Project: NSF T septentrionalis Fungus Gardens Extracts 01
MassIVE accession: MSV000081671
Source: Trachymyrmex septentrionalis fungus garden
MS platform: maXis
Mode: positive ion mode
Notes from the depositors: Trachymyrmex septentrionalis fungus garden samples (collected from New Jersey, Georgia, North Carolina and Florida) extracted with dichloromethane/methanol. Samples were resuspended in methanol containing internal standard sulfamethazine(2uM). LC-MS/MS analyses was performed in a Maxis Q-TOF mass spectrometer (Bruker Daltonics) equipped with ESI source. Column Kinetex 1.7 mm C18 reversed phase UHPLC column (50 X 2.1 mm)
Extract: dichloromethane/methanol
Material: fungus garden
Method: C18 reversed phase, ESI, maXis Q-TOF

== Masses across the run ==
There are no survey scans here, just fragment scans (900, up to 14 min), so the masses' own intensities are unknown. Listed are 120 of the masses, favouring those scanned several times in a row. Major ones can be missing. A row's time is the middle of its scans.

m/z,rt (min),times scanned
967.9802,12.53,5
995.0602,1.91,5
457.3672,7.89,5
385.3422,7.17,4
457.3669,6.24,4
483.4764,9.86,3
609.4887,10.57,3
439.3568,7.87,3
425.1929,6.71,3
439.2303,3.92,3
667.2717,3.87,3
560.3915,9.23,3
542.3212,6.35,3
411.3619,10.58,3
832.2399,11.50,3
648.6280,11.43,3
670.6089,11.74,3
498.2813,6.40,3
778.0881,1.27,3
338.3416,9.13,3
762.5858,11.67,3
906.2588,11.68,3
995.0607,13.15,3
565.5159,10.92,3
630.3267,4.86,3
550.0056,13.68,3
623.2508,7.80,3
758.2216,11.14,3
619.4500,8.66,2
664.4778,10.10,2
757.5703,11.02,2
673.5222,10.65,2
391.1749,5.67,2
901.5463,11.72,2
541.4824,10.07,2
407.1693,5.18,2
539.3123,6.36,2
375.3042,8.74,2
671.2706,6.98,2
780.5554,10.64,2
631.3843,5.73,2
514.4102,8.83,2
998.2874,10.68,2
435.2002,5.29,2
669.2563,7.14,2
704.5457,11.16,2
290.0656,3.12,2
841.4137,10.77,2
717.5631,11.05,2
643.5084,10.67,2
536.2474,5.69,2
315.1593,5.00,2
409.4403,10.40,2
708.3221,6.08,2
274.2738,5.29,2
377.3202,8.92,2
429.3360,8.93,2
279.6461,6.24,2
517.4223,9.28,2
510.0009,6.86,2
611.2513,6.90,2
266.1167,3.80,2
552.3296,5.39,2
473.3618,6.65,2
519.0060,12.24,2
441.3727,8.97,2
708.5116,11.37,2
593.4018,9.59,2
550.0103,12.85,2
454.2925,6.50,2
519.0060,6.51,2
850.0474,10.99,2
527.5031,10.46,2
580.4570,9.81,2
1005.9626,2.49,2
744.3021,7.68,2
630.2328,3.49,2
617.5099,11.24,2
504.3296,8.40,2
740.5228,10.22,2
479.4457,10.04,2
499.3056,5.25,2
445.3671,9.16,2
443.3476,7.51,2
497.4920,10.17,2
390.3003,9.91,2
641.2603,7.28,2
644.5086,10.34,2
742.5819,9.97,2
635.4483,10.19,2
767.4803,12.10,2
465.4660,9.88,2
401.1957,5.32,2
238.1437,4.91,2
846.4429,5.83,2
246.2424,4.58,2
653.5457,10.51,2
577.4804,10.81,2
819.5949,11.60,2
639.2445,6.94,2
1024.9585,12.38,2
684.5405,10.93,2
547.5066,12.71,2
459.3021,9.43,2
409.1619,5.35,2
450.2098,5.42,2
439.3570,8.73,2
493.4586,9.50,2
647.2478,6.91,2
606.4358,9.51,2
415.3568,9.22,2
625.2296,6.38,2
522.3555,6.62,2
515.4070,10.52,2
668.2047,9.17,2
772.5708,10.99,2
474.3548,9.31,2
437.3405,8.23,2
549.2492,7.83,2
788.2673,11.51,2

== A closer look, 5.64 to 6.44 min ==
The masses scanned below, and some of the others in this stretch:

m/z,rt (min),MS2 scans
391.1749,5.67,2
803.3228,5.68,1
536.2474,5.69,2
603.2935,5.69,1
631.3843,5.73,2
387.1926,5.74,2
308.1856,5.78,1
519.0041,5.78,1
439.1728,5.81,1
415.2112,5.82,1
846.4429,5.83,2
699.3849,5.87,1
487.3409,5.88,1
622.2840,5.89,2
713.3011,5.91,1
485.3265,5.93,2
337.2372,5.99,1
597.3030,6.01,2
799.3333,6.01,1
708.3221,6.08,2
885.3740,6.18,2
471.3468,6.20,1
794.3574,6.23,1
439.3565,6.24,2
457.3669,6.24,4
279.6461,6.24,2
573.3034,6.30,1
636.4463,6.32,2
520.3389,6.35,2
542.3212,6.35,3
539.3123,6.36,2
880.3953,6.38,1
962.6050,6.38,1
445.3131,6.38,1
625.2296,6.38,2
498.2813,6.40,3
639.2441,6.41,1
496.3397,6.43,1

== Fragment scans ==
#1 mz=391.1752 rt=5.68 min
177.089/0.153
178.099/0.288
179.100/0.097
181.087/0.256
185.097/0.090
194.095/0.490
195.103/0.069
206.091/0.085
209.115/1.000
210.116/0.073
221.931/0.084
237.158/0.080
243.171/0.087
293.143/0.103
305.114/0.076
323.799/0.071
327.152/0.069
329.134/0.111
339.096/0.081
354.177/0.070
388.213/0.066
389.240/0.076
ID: Ion formula probably C21H27O7+. A better scan would help confirm this. Some main peaks are unassigned, so the spectrum may be mixed.

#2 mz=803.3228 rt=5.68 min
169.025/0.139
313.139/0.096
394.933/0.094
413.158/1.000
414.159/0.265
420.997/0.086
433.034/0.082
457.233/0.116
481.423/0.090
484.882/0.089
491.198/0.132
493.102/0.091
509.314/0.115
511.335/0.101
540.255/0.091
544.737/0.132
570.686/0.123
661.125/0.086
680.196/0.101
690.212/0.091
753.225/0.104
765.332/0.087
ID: Likely formula C21H26O7 ([2M+Na]+, ion C42H52NaO14+). Another ion of the same compound would help confirm this.
Assigned peaks: 457.233: C28H34NaO4+

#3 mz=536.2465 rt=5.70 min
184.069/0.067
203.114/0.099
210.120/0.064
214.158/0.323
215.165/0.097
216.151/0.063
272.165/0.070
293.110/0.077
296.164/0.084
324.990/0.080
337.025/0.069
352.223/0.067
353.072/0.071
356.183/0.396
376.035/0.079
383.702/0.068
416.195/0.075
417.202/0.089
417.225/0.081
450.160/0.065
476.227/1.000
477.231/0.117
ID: Ion formula probably C25H39NNaO10+. A better scan would help confirm this.
Assigned peaks: 272.165: C17H22NO2+; 356.183: C19H27NNaO4+; 476.227: C25H34NO8+

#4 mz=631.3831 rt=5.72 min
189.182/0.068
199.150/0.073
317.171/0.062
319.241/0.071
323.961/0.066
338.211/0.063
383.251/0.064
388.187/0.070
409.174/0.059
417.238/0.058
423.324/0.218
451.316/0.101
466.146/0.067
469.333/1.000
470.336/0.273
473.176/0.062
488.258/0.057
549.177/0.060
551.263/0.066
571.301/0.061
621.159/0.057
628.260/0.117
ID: Ion formula probably C36H55O9+.

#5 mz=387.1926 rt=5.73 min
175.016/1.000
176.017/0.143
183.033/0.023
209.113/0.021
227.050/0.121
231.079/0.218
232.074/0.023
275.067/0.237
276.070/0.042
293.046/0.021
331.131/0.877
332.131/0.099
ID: Ion formula probably C21H27N2O5+. A better scan would help confirm this.

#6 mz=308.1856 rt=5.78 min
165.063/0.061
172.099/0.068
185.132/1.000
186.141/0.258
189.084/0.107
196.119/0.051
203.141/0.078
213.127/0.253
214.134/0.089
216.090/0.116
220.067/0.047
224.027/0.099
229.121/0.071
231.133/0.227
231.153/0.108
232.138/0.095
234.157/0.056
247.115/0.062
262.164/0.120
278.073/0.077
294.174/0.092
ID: Ion formula C17H26NO4+; adduct and structure open.
Assigned peaks: 185.132: C14H17+; 213.127: C15H17O+
Ranked candidates for C17H22O4 [M+NH4]+: laurenobiolide, C=C1C(=O)OC2CC(C)=CCCC(C)=CC(OC(C)=O)C12 (0.10); C=C1C(=O)OC2C1CCC(C)(OC(C)=O)C1CCC(=C)C21 (0.06); none of these (0.84)

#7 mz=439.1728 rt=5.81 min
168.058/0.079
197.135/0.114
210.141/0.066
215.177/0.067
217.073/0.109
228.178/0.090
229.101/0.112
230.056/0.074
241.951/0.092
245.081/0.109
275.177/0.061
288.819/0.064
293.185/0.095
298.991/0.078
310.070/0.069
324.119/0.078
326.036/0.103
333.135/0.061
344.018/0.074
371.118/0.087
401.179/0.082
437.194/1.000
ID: Ion formula C23H28NaO7+; adduct and structure open. Another ion of the same compound would help confirm this. Some main peaks are unassigned, so the spectrum may be mixed.

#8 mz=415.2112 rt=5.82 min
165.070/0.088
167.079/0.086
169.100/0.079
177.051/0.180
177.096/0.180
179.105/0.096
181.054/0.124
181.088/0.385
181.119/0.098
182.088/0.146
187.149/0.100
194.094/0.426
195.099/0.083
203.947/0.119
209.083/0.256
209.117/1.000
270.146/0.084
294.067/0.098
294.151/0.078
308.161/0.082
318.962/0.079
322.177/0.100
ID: Likely formula C24H30O6 ([M+H]+, ion C24H31O6+).
Assigned peaks: 165.070: C13H9+; 187.149: C14H19+; 194.094: C11H14O3+•; 209.117: C12H17O3+

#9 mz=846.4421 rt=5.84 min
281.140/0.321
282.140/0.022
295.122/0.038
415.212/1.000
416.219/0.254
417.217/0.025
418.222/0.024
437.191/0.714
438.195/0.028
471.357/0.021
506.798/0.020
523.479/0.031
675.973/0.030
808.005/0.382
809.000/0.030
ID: Comes out with scan 8, and the two masses fit one molecule, C24H30O6, as [M+H]+ there and [2M+NH4]+ here. The ion is then C48H64NO12+.
Assigned peaks: 281.140: C18H19NO2+•; 415.212: C24H31O6+; 416.219: C24H32O6+•; 437.191: C33H25O+

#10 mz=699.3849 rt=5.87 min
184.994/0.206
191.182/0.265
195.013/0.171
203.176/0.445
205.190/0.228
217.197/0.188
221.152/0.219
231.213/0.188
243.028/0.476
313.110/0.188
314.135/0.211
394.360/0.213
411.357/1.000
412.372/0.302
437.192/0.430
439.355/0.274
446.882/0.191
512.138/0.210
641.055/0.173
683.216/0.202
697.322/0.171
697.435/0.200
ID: Ion formula probably C36H60O11P+. A better scan would help confirm this.

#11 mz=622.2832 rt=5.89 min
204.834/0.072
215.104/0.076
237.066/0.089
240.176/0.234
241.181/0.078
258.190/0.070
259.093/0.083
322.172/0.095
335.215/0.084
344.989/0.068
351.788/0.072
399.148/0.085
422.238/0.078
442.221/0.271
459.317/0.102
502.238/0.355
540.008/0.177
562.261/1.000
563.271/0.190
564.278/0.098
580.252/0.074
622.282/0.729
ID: Ion formula probably C29H45NNaO12+. A better scan would help confirm this.
Assigned peaks: 215.104: C12H16NaO2+; 259.093: C13H16NaO4+; 422.238: C19H36NO9+; 442.221: C23H33NNaO6+; 562.261: C27H41NNaO10+; 622.282: C29H45NNaO12+ (precursor)

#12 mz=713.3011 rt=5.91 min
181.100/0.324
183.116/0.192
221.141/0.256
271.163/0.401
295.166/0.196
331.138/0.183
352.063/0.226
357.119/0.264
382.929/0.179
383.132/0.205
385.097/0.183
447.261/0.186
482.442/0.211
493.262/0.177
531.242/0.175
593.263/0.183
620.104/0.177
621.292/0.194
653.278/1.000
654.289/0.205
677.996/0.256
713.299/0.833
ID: Ion formula probably C34H49O16+.

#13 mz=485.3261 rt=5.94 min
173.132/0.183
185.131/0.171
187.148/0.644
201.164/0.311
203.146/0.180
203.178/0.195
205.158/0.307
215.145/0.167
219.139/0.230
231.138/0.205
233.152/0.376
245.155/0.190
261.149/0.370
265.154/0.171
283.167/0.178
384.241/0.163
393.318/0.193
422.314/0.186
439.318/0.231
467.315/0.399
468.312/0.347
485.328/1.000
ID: Ion formula C30H45O5+; adduct and structure open.

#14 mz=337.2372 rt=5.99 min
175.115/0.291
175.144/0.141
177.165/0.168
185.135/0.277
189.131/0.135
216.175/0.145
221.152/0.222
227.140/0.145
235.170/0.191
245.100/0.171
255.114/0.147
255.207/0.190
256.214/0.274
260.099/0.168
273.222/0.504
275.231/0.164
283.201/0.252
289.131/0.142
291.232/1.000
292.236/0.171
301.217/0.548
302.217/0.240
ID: Likely formula C20H32O4 ([M+H]+, ion C20H33O4+). Some main peaks are unassigned, so the spectrum may be mixed.

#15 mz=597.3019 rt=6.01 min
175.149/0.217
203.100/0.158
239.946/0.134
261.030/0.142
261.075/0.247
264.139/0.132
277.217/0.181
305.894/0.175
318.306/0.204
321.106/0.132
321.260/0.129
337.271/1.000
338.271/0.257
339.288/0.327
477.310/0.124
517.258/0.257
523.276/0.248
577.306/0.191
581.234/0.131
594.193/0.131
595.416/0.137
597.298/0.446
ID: Ion formula probably C27H50O12P+. A better scan would help confirm this.

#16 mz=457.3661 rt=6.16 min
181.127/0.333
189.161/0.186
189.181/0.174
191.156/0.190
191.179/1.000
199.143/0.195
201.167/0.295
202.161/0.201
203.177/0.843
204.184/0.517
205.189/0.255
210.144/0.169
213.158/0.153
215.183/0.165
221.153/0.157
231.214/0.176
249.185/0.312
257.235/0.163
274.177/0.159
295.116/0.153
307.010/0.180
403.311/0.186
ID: Ion formula C30H49O3+; adduct and structure open. Some main peaks are unassigned, so the spectrum may be mixed.

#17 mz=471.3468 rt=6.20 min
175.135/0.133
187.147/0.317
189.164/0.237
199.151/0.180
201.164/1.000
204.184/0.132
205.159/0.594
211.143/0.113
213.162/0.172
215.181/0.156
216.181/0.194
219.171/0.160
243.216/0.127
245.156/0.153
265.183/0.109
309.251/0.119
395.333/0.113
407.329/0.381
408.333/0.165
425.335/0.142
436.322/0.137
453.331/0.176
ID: Ion formula C30H47O4+; adduct and structure open.

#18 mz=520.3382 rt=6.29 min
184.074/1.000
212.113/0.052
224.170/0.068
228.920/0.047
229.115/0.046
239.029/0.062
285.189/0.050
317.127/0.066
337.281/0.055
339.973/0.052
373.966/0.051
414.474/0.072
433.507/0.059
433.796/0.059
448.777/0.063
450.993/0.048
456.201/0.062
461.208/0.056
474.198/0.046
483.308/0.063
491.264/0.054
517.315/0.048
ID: Ion formula probably C26H51NO7P+.

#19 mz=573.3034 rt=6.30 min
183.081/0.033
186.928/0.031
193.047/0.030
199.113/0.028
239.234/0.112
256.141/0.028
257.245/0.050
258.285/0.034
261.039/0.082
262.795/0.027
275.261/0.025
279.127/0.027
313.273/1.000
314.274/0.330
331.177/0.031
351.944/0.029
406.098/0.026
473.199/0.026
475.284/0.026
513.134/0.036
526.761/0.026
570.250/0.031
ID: A weak lead: LPI 16:0, C25H49O12P, [M+H]+.
Assigned peaks: 261.039: C13H9O6+; 313.273: C19H37O3+

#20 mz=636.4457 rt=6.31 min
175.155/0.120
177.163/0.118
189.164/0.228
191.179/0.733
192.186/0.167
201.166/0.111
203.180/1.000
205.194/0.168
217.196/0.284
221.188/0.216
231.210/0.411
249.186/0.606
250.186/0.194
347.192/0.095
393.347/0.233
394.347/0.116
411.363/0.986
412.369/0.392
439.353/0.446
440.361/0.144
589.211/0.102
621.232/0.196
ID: [M+NH4]+ of C36H58O8; probably CC1(C)CCC2(C(=O)OC3OC(CO)C(O)C(O)C3O)CCC3(C)C(=CCC4C5(C)CCC(O)C(C)(C)C5CCC43C)C2C1 or a near isomer. Likely class: Prenol lipids.
Assigned peaks: 177.163: C13H21+; 189.164: C14H21+; 191.179: C14H23+; 203.180: C15H23+; 205.194: C15H25+; 217.196: C16H25+; 231.210: C17H27+; 394.347: C28H44N+; 411.363: C29H47O+; 412.369: C29H48O+•

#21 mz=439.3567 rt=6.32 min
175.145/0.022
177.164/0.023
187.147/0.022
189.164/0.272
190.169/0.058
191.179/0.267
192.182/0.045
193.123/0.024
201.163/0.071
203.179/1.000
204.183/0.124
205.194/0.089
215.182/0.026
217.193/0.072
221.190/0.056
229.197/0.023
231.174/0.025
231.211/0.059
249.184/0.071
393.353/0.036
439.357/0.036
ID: Ion formula C30H47O2+; adduct and structure open. Likely class: Prenol lipids.
Assigned peaks: 189.164: C14H21+; 191.179: C14H23+; 201.163: C15H21+; 203.179: C15H23+; 205.194: C15H25+; 221.190: C15H25O+; 231.211: C17H27+; 249.184: C16H25O2+; 439.357: C30H47O2+ (precursor)

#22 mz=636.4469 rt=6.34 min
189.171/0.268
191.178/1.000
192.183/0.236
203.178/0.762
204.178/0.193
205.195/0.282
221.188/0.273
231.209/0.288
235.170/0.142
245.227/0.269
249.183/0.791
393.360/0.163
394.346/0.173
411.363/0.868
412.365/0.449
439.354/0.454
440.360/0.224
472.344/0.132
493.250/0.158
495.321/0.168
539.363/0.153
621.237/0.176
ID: Ion formula C36H62NO8+; adduct and structure open.

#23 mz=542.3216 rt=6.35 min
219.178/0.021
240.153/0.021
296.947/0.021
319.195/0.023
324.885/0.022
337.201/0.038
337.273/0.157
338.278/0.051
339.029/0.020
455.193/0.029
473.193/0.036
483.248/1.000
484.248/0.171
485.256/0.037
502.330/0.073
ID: Likely formula C26H50NO7P ([M+Na]+, ion C26H50NNaO7P+). Likely class: Glycerophospholipids.
Assigned peaks: 337.273: C21H37O3+; 483.248: C23H41NaO7P+; 502.330: C26H49NO6P+

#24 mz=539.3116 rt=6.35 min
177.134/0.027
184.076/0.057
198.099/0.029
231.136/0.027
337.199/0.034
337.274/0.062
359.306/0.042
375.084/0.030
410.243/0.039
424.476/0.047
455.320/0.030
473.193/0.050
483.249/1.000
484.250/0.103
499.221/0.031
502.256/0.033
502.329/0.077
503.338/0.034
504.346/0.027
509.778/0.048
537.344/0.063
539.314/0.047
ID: Candidate ion formulas, none certain: C31H43N2O6+ 0.13. Losses from the precursor: C4H8 to 483.249.

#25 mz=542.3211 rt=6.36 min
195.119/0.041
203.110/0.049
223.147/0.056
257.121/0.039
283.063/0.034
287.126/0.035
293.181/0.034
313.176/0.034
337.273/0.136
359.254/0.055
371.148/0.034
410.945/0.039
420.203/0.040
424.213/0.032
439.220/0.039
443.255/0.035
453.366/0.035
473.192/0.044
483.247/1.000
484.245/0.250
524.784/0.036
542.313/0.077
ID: Likely formula C26H50NO7P ([M+Na]+, ion C26H50NNaO7P+). Likely class: Glycerophospholipids.
Assigned peaks: 223.147: C10H24O3P+; 337.273: C21H37O3+; 359.254: C21H36NaO3+; 483.247: C23H41NaO7P+; 484.245: C22H40NNaO7P+

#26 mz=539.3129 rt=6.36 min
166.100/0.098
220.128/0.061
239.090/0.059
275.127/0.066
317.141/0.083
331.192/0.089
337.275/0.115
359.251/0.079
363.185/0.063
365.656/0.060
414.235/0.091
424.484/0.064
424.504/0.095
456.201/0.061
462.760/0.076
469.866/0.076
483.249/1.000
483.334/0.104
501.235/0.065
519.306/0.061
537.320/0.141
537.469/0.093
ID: Ion formula probably C29H48O7P+.
Assigned peaks: 275.127: C16H19O4+; 337.275: C21H37O3+; 483.249: C25H40O7P+

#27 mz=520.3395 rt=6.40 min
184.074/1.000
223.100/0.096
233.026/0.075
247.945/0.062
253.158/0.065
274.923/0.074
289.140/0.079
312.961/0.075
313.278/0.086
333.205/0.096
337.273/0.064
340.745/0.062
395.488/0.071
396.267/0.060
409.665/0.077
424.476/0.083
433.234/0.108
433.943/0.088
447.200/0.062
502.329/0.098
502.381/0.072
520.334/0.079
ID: Comes out with scan 23, and the two masses fit one molecule, C26H50NO7P, as [M+Na]+ there and [M+H]+ here. A weak lead: LPC 18:2, C26H50NO7P, [M+H]+.
Assigned peaks: 184.074: C5H15NO4P+; 253.158: C18H21O+; 289.140: C10H26O7P+; 337.273: C21H37O3+; 433.234: C21H38O7P+; 502.329: C26H49NO6P+; 520.334: C26H51NO7P+ (precursor)

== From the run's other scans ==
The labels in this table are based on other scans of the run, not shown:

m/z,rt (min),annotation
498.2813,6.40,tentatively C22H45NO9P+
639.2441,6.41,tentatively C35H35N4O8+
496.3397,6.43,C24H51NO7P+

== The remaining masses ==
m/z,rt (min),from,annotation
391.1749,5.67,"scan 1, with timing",probably [M+H]+ of the molecule that gives 803.3228 (C21H26O7)
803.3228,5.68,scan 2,probably C21H26O7 [2M+Na]+
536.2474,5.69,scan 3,tentatively C25H39NNaO10+
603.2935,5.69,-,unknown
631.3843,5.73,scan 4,tentatively C36H55O9+
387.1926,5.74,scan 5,tentatively C21H27N2O5+
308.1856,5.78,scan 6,C17H26NO4+
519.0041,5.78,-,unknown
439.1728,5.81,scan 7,probably C23H28NaO7+ (the spectrum may be mixed)
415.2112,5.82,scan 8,probably C24H30O6 [M+H]+
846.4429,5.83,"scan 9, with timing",probably [2M+NH4]+ of the molecule that gives 415.2112 (C24H30O6)
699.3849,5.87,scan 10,tentatively C36H60O11P+
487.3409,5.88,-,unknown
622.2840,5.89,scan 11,tentatively C29H45NNaO12+
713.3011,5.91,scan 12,tentatively C34H49O16+
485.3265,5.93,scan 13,probably C30H45O5+
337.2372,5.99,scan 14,probably C20H32O4 [M+H]+ (the spectrum may be mixed)
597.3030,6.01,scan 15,tentatively C27H50O12P+
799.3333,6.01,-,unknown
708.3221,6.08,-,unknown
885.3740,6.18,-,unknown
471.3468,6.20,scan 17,probably C30H47O4+
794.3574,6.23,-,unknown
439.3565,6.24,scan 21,C30H47O2+
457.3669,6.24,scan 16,probably C30H49O3+ (the spectrum may be mixed)
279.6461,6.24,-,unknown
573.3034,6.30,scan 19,"tentatively LPI 16:0, C25H49O12P [M+H]+"
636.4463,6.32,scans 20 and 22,"likely CC1(C)CCC2(C(=O)OC3OC(CO)C(O)C(O)C3O)CCC3(C)C(=CCC4C5(C)CCC(O)C(C)(C)C5CCC43C)C2C1 or an isomer, C36H58O8 [M+NH4]+"
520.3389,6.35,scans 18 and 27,"tentatively LPC 18:2, C26H50NO7P [M+H]+"
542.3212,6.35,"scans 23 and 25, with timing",probably [M+Na]+ of the molecule that gives 520.3389 (tentatively LPC 18:2)
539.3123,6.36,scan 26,tentatively C29H48O7P+
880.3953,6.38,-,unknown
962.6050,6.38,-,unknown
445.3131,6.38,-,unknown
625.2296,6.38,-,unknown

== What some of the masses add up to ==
- At 5.68 min, 2 masses probably come from one molecule, C21H26O7: 803.3228 [2M+Na]+ and 391.1749 [M+H]+.
- At 5.82 min, 2 masses probably come from one molecule, C24H30O6: 415.2112 [M+H]+ and 846.4429 [2M+NH4]+.
- At 6.35 min, 2 masses probably come from one molecule, tentatively LPC 18:2 (C26H50NO7P): 520.3389 [M+H]+ and 542.3212 [M+Na]+.